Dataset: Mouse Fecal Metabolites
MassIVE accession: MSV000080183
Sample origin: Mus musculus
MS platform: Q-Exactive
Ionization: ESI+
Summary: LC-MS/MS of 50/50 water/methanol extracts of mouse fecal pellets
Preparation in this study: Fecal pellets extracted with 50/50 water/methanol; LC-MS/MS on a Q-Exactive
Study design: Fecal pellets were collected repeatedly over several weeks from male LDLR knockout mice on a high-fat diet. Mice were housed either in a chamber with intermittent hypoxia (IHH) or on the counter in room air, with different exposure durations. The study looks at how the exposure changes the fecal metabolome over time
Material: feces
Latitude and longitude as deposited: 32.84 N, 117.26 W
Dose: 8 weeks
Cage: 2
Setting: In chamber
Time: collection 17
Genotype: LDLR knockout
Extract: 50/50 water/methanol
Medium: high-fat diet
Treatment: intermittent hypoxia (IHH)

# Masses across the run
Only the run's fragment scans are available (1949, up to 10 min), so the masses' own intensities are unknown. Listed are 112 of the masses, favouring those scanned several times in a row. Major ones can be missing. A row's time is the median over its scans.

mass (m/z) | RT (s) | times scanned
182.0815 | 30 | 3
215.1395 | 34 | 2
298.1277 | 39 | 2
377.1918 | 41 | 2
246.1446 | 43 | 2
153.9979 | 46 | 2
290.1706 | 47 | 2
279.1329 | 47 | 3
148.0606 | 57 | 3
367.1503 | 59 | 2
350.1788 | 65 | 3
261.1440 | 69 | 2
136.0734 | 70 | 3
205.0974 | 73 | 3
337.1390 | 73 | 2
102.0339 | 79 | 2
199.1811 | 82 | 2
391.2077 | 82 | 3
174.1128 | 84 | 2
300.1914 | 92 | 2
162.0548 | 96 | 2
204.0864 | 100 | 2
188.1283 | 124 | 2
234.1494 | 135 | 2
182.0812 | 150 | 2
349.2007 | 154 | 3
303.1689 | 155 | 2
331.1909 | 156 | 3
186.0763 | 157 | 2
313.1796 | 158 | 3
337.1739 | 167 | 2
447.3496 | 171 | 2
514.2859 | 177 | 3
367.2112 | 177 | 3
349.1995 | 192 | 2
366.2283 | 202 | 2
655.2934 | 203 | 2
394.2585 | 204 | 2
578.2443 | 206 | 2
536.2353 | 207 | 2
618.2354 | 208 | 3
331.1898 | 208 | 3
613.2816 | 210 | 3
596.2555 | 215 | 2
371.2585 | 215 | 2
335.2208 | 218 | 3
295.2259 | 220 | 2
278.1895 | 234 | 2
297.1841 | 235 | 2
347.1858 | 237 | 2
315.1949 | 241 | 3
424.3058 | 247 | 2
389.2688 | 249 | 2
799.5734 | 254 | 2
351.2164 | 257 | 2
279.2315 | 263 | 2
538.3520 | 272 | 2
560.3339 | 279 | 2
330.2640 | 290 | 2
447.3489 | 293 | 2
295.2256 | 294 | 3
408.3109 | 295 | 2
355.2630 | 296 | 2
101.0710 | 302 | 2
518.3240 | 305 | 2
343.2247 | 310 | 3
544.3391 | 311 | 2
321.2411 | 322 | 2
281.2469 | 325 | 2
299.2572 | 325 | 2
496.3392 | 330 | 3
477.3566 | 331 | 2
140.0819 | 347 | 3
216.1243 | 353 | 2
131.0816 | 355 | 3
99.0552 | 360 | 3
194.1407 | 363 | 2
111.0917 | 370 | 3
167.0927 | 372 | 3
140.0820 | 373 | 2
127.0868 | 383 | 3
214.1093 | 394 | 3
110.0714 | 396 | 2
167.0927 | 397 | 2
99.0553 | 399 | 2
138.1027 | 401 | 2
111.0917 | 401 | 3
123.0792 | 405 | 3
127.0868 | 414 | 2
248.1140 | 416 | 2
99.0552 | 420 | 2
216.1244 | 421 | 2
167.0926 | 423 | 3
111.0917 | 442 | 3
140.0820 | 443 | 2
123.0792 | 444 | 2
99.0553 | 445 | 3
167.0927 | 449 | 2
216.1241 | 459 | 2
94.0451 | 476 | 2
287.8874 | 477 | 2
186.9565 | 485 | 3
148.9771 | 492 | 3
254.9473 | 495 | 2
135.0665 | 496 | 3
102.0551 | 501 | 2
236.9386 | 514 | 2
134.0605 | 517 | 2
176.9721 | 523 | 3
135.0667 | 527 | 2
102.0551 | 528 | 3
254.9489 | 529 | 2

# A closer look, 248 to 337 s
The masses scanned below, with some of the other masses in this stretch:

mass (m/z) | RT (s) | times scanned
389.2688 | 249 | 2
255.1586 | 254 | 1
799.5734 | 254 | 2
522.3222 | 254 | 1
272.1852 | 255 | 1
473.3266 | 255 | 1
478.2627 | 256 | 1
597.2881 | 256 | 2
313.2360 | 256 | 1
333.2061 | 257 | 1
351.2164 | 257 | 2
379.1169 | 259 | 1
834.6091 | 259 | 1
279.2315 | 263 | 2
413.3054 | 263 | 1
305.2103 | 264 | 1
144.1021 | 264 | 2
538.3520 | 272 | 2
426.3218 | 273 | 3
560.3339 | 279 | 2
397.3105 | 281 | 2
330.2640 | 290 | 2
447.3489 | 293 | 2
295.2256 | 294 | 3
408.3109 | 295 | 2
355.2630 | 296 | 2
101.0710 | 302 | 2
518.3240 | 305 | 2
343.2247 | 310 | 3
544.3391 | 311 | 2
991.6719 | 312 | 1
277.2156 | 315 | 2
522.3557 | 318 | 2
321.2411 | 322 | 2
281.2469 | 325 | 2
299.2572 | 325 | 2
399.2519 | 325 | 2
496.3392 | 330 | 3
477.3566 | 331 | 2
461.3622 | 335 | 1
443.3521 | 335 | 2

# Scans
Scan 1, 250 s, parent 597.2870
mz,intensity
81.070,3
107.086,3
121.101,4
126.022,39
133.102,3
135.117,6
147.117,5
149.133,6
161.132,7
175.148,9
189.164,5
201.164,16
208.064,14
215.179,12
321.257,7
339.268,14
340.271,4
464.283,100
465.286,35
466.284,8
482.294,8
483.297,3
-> [M+NH4]+ of C26H45NO9S2: Taurochenodeoxycholic acid 3-sulfate, CC(CCC(=O)NCCS(=O)(=O)O)C1CCC2C3C(O)CC4CC(OS(=O)(=O)O)CCC4(C)C3CCC12C, or an isomer much like it.
Peaks:
126.022 C2H8NO3S+
135.117 C10H15+
147.117 C11H15+
149.133 C11H17+
161.132 C12H17+
175.148 C13H19+
189.164 C14H21+
201.164 C15H21+
208.064 C7H14NO4S+
215.179 C16H23+
339.268 C24H35O+
466.284 C22H44NO7S+
482.294 C23H48NO5S2+
Structure candidates for C26H45NO9S2 [M+NH4]+, most likely first:
0.38 Taurochenodeoxycholic acid 3-sulfate, CC(CCC(=O)NCCS(=O)(=O)O)C1CCC2C3C(O)CC4CC(OS(=O)(=O)O)CCC4(C)C3CCC12C
0.12 Taurochenodeoxycholic acid 7-sulfate, CC(CCC(=O)NCCS(=O)(=O)O)C1CCC2C3C(OS(=O)(=O)O)CC4CC(O)CCC4(C)C3CCC12C
0.09 taurodeoxycholic acid 3-sulfate, CC(CCC(=O)NCCS(=O)(=O)O)C1CCC2C3CCC4CC(OS(=O)(=O)O)CCC4(C)C3CC(O)C12C
0.41 not listed

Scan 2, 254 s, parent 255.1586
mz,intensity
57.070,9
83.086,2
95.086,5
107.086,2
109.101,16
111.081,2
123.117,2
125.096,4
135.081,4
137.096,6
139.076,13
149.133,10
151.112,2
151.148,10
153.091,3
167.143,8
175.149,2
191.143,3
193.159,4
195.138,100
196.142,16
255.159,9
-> Composition C14H23O4+; not identified further.
Peaks:
57.070 C4H9+
95.086 C7H11+
109.101 C8H13+
137.096 C9H13O+
139.076 C8H11O2+
149.133 C11H17+
151.148 C11H19+
167.143 C11H19O+ loss of C3H4O3
195.138 C12H19O2+ loss of C2H4O2
255.159 precursor

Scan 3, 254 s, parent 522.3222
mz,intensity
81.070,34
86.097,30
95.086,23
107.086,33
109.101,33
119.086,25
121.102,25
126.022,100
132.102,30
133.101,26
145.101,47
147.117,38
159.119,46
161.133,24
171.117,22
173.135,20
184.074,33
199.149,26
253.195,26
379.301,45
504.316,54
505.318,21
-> Formula only (level 4): ion C29H48NO5S+; adduct uncertain.
Peaks:
81.070 C6H9+
86.097 C5H12N+
95.086 C7H11+
107.086 C8H11+
109.101 C8H13+
119.086 C9H11+
121.102 C9H13+
126.022 C2H8NO3S+
132.102 C6H14NO2+
133.101 C10H13+
145.101 C11H13+
147.117 C11H15+
159.119 C9H19S+
161.133 C12H17+
171.117 C13H15+
173.135 C10H21S+
199.149 C15H19+
253.195 C19H25+
504.316 C29H46NO4S+ loss of H2O

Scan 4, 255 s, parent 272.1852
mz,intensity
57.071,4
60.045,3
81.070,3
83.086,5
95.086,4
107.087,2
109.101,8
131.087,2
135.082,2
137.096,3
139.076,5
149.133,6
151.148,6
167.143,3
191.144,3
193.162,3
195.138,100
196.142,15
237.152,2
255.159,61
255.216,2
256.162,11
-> Composition C14H26NO4+; not identified further.
Peaks:
57.071 C4H9+
83.086 C6H11+
95.086 C7H11+
109.101 C8H13+
139.076 C8H11O2+
149.133 C11H17+
151.148 C11H19+
195.138 C12H19O2+ loss of C2H7NO2
255.159 C14H23O4+ loss of NH3

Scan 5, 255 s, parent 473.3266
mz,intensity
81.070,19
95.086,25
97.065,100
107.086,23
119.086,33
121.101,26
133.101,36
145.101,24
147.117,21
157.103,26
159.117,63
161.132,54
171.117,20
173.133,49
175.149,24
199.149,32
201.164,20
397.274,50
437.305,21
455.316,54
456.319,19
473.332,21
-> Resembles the [M+H-H2O]+ spectrum of Asiatic Acid (CC1CCC2(C(=O)O)CCC3(C)C(=CCC4C5(C)CC(O)C(O)C(C)(CO)C5CCC43C)C2C1C, m/z 471.3469); the precursor differs by +O -CH2. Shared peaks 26, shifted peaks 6. Ion formula C29H45O5+. Treat the relationship as a lead only.
Peaks:
81.070 C6H9+
95.086 C7H11+
97.065 C6H9O+
107.086 C8H11+
119.086 C9H11+
121.101 C9H13+
133.101 C10H13+
145.101 C11H13+
147.117 C11H15+
159.117 C12H15+
161.132 C12H17+
171.117 C13H15+
173.133 C13H17+
175.149 C13H19+
199.149 C15H19+
201.164 C15H21+
437.305 C29H41O3+ loss of 2 H2O
455.316 C29H43O4+ loss of H2O
473.332 precursor

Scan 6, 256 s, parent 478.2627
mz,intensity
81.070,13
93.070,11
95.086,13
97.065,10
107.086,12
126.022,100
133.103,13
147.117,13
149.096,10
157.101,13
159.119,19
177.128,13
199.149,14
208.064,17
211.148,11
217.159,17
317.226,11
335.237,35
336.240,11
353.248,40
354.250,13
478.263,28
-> Level 3: related to the [M+H-2H2O]+ ion of taurohyocholic acid, CC(CCC(=O)NCCS(=O)(=O)O)C1CCC2C3C(O)C(O)C4CC(O)CCC4(C)C3CCC12C, with -H2 (-2.0157 Da). (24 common, 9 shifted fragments) That gives C26H40NO5S+. The link is tentative.
Peaks:
81.070 C6H9+
93.070 C7H9+
95.086 C7H11+
107.086 C8H11+
126.022 C2H8NO3S+
147.117 C11H15+
157.101 C12H13+
159.119 C9H19S+
177.128 C12H17O+
199.149 C15H19+
208.064 C7H14NO4S+
211.148 C16H19+
317.226 C24H29+
335.237 C24H31O+
353.248 C24H33O2+
478.263 precursor

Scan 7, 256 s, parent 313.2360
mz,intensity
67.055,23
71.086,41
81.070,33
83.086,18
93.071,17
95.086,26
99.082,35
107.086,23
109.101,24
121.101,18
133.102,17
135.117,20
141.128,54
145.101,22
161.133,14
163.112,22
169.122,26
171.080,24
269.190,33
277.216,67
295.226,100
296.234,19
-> Composition C18H33O4+; not identified further.
Peaks:
67.055 C5H7+
71.086 C5H11+
81.070 C6H9+
83.086 C6H11+
93.071 C7H9+
95.086 C7H11+
99.082 C6H11O+
107.086 C8H11+
109.101 C8H13+
121.101 C9H13+
133.102 C10H13+
135.117 C10H15+
141.128 C9H17O+
145.101 C11H13+
161.133 C12H17+
163.112 C11H15O+
169.122 C10H17O2+
277.216 C18H29O2+ loss of 2 H2O
295.226 C18H31O3+ loss of H2O

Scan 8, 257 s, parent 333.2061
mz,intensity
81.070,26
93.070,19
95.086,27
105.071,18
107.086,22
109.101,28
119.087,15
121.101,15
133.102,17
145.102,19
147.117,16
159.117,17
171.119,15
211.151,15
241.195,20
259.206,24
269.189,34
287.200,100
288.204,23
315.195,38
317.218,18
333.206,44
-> C20H29O4+; most likely C20H28O4 as [M+H]+. No structure assigned.
Peaks:
81.070 C6H9+
93.070 C7H9+
95.086 C7H11+
105.071 C8H9+
107.086 C8H11+
109.101 C8H13+
121.101 C9H13+
133.102 C10H13+
145.102 C11H13+
147.117 C11H15+
159.117 C12H15+
241.195 C18H25+ loss of C2H4O4
259.206 C18H27O+ loss of C2H2O3
269.189 C19H25O+ loss of CH2O2 + H2O
287.200 C19H27O2+ loss of CH2O2
315.195 C20H27O3+ loss of H2O
333.206 precursor

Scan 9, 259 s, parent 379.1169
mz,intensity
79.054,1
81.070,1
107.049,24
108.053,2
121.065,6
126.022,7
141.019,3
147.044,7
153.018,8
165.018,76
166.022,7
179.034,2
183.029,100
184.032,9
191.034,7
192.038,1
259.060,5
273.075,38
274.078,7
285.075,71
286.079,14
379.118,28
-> C22H19O6+; most likely C22H18O6 as [M+H]+. No structure assigned. Likely class: Diarylheptanoids.
Peaks:
107.049 C7H7O+
121.065 C8H9O+
147.044 C9H7O2+
153.018 C7H5O4+
165.018 C8H5O4+
183.029 C8H7O5+
191.034 C10H7O4+
259.060 C14H11O5+
273.075 C15H13O5+
285.075 C16H13O5+ loss of C6H6O
379.118 precursor
Structure candidates for C22H18O6 [M+H]+, most likely first:
0.13 Phelligrin A, O=C1CC(c2ccc(O)cc2)Oc2cc(O)c(Cc3ccccc3O)c(O)c21
0.04 O=C1CC(c2ccc(O)cc2)Oc2c(Cc3ccccc3O)c(O)cc(O)c21 (in silico)
0.83 not listed

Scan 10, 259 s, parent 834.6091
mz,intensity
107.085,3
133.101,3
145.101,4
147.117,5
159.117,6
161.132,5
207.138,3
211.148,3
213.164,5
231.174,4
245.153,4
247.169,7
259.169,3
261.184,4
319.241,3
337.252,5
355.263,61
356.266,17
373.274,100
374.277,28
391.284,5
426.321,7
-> Tentative composition C48H84NO10+.
Peaks:
147.117 C11H15+
159.117 C12H15+
161.132 C12H17+
213.164 C16H21+
247.169 C16H23O2+
261.184 C17H25O2+
337.252 C24H33O+
355.263 C24H35O2+
373.274 C24H37O3+
391.284 C24H39O4+
426.321 C24H44NO5+

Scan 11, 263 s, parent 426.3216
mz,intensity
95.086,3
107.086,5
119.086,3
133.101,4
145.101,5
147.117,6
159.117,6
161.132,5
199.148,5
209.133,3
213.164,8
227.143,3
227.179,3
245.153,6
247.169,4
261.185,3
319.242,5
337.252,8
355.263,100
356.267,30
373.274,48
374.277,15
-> [M+NH4]+ of cholic acid (C24H40O5); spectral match. CC(CCC(=O)O)C1CCC2C3C(O)CC4CC(O)CCC4(C)C3CC(O)C12C.
Peaks:
95.086 C7H11+
107.086 C8H11+
119.086 C9H11+
133.101 C10H13+
145.101 C11H13+
147.117 C11H15+
159.117 C12H15+
161.132 C12H17+
199.148 C15H19+
209.133 C16H17+
213.164 C16H21+
227.143 C16H19O+
227.179 C17H23+
337.252 C24H33O+
355.263 C24H35O2+
373.274 C24H37O3+ loss of 2 H2O + NH3

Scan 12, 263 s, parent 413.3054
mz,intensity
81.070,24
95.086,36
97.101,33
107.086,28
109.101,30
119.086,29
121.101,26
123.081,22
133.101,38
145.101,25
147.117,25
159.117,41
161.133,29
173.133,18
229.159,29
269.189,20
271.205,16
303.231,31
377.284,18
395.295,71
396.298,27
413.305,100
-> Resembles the [M+H-H2O]+ spectrum of 9-acetyl-17-hydroxy-10,14-dimethyl-20-oxahexacyclo[11.9.0.0<2,10>.0<4,9>.0<14, 19>.0<19,21>]docosane (CC(=O)C12CCCCC1CC1C3CC4OC45CC(O)CCC5(C)C3CCC12C, m/z 369.2788); the precursor differs by +C2H4O. (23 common, 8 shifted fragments) That gives C27H41O3+. Treat the relationship as a lead only.
Peaks:
81.070 C6H9+
95.086 C7H11+
107.086 C8H11+
109.101 C8H13+
119.086 C9H11+
121.101 C9H13+
123.081 C8H11O+
133.101 C10H13+
145.101 C11H13+
147.117 C11H15+
159.117 C12H15+
161.133 C12H17+
173.133 C13H17+
229.159 C16H21O+
269.189 C19H25O+
271.205 C19H27O+
377.284 C27H37O+ loss of 2 H2O
395.295 C27H39O2+ loss of H2O
413.305 precursor

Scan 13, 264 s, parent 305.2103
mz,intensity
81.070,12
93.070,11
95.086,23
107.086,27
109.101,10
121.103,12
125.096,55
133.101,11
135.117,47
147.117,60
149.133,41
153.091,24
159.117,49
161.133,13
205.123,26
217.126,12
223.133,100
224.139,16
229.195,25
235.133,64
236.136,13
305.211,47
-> Composition C19H29O3+; not identified further.
Peaks:
81.070 C6H9+
93.070 C7H9+
95.086 C7H11+
107.086 C8H11+
109.101 C8H13+
125.096 C8H13O+
133.101 C10H13+
135.117 C10H15+
147.117 C11H15+
149.133 C11H17+
153.091 C9H13O2+
159.117 C12H15+
161.133 C12H17+
205.123 C13H17O2+
223.133 C13H19O3+ loss of C6H10
229.195 C17H25+ loss of C2H4O3
235.133 C14H19O3+ loss of C5H10
305.211 precursor

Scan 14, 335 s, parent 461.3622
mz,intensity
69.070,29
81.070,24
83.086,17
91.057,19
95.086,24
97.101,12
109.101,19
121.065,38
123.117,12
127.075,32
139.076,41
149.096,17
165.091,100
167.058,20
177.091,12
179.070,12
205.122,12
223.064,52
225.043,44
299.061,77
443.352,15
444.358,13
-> C29H49O4+; most likely C29H48O4 as [M+H]+. No structure assigned.
Peaks:
69.070 C5H9+
81.070 C6H9+
83.086 C6H11+
95.086 C7H11+
97.101 C7H13+
109.101 C8H13+
121.065 C8H9O+
123.117 C9H15+
127.075 C7H11O2+
139.076 C8H11O2+
149.096 C10H13O+
165.091 C10H13O2+
177.091 C11H13O2+
179.070 C10H11O3+
205.122 C13H17O2+
443.352 C29H47O3+ loss of H2O
444.358 C29H48O3+•
Structure candidates for C29H48O4 [M+H]+, most likely first:
0.20 13'-carboxy-alpha-tocopherol, Cc1c(C)c2c(c(C)c1O)CCC(C)(CCCC(C)CCCC(C)CCCC(C)C(=O)O)O2
0.04 Cc1c(C)c2c(c(C)c1O)CC1(OO1)C(C)(CCCC(C)CCCC(C)CCCC(C)C)O2
0.76 not listed

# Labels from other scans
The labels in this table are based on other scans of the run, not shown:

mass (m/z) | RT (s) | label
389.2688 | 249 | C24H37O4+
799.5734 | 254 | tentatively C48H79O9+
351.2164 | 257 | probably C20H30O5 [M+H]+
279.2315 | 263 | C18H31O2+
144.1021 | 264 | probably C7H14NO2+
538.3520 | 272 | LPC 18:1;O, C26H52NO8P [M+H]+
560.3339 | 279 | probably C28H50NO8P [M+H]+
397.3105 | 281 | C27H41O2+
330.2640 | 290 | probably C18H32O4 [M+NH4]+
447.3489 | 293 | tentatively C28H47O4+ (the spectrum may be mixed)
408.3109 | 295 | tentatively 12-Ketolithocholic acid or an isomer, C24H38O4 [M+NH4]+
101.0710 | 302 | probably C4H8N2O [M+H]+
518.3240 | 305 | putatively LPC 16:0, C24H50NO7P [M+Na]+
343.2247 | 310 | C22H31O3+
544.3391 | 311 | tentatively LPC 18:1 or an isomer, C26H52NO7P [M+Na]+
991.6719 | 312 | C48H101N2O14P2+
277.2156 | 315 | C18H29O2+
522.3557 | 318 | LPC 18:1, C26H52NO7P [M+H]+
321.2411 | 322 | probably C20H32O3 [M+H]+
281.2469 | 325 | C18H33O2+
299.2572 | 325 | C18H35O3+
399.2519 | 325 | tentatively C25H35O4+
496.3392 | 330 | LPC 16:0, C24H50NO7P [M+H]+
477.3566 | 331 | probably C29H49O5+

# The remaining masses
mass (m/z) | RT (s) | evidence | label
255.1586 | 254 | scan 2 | C14H23O4+
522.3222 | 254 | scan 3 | C29H48NO5S+
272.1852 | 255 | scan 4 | C14H26NO4+
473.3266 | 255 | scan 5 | C29H45O5+
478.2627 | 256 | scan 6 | C26H40NO5S+
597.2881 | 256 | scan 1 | Taurochenodeoxycholic acid 3-sulfate or an isomer, C26H45NO9S2 [M+NH4]+
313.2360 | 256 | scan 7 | C18H33O4+
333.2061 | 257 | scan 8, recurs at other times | probably C20H28O4 [M+H]+ (perhaps background, or a peak's tail)
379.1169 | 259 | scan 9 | probably C22H18O6 [M+H]+
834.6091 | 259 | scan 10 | tentatively C48H84NO10+
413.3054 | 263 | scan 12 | C27H41O3+
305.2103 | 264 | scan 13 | C19H29O3+
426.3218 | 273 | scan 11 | putatively cholic acid, C24H40O5 [M+NH4]+
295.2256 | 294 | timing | probably [M+H-H2O]+ of the molecule that gives 330.2640 (C18H32O4)
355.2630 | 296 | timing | probably [M+H-2H2O]+ of the molecule that gives 408.3109 (tentatively 12-Ketolithocholic acid or an isomer)
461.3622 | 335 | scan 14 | probably C29H48O4 [M+H]+
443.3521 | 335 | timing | probably [M+H-H2O]+ of the molecule that gives 461.3622 (C29H48O4)

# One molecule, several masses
- At 290 s, 2 masses probably come from one molecule, C18H32O4: 330.2640 [M+NH4]+ and 295.2256 [M+H-H2O]+.
- At 295 s, 2 masses probably come from one molecule, tentatively 12-Ketolithocholic acid or an isomer (C24H38O4): 408.3109 [M+NH4]+ and 355.2630 [M+H-2H2O]+.
- At 335 s, 2 masses probably come from one molecule, C29H48O4: 461.3622 [M+H]+ and 443.3521 [M+H-H2O]+.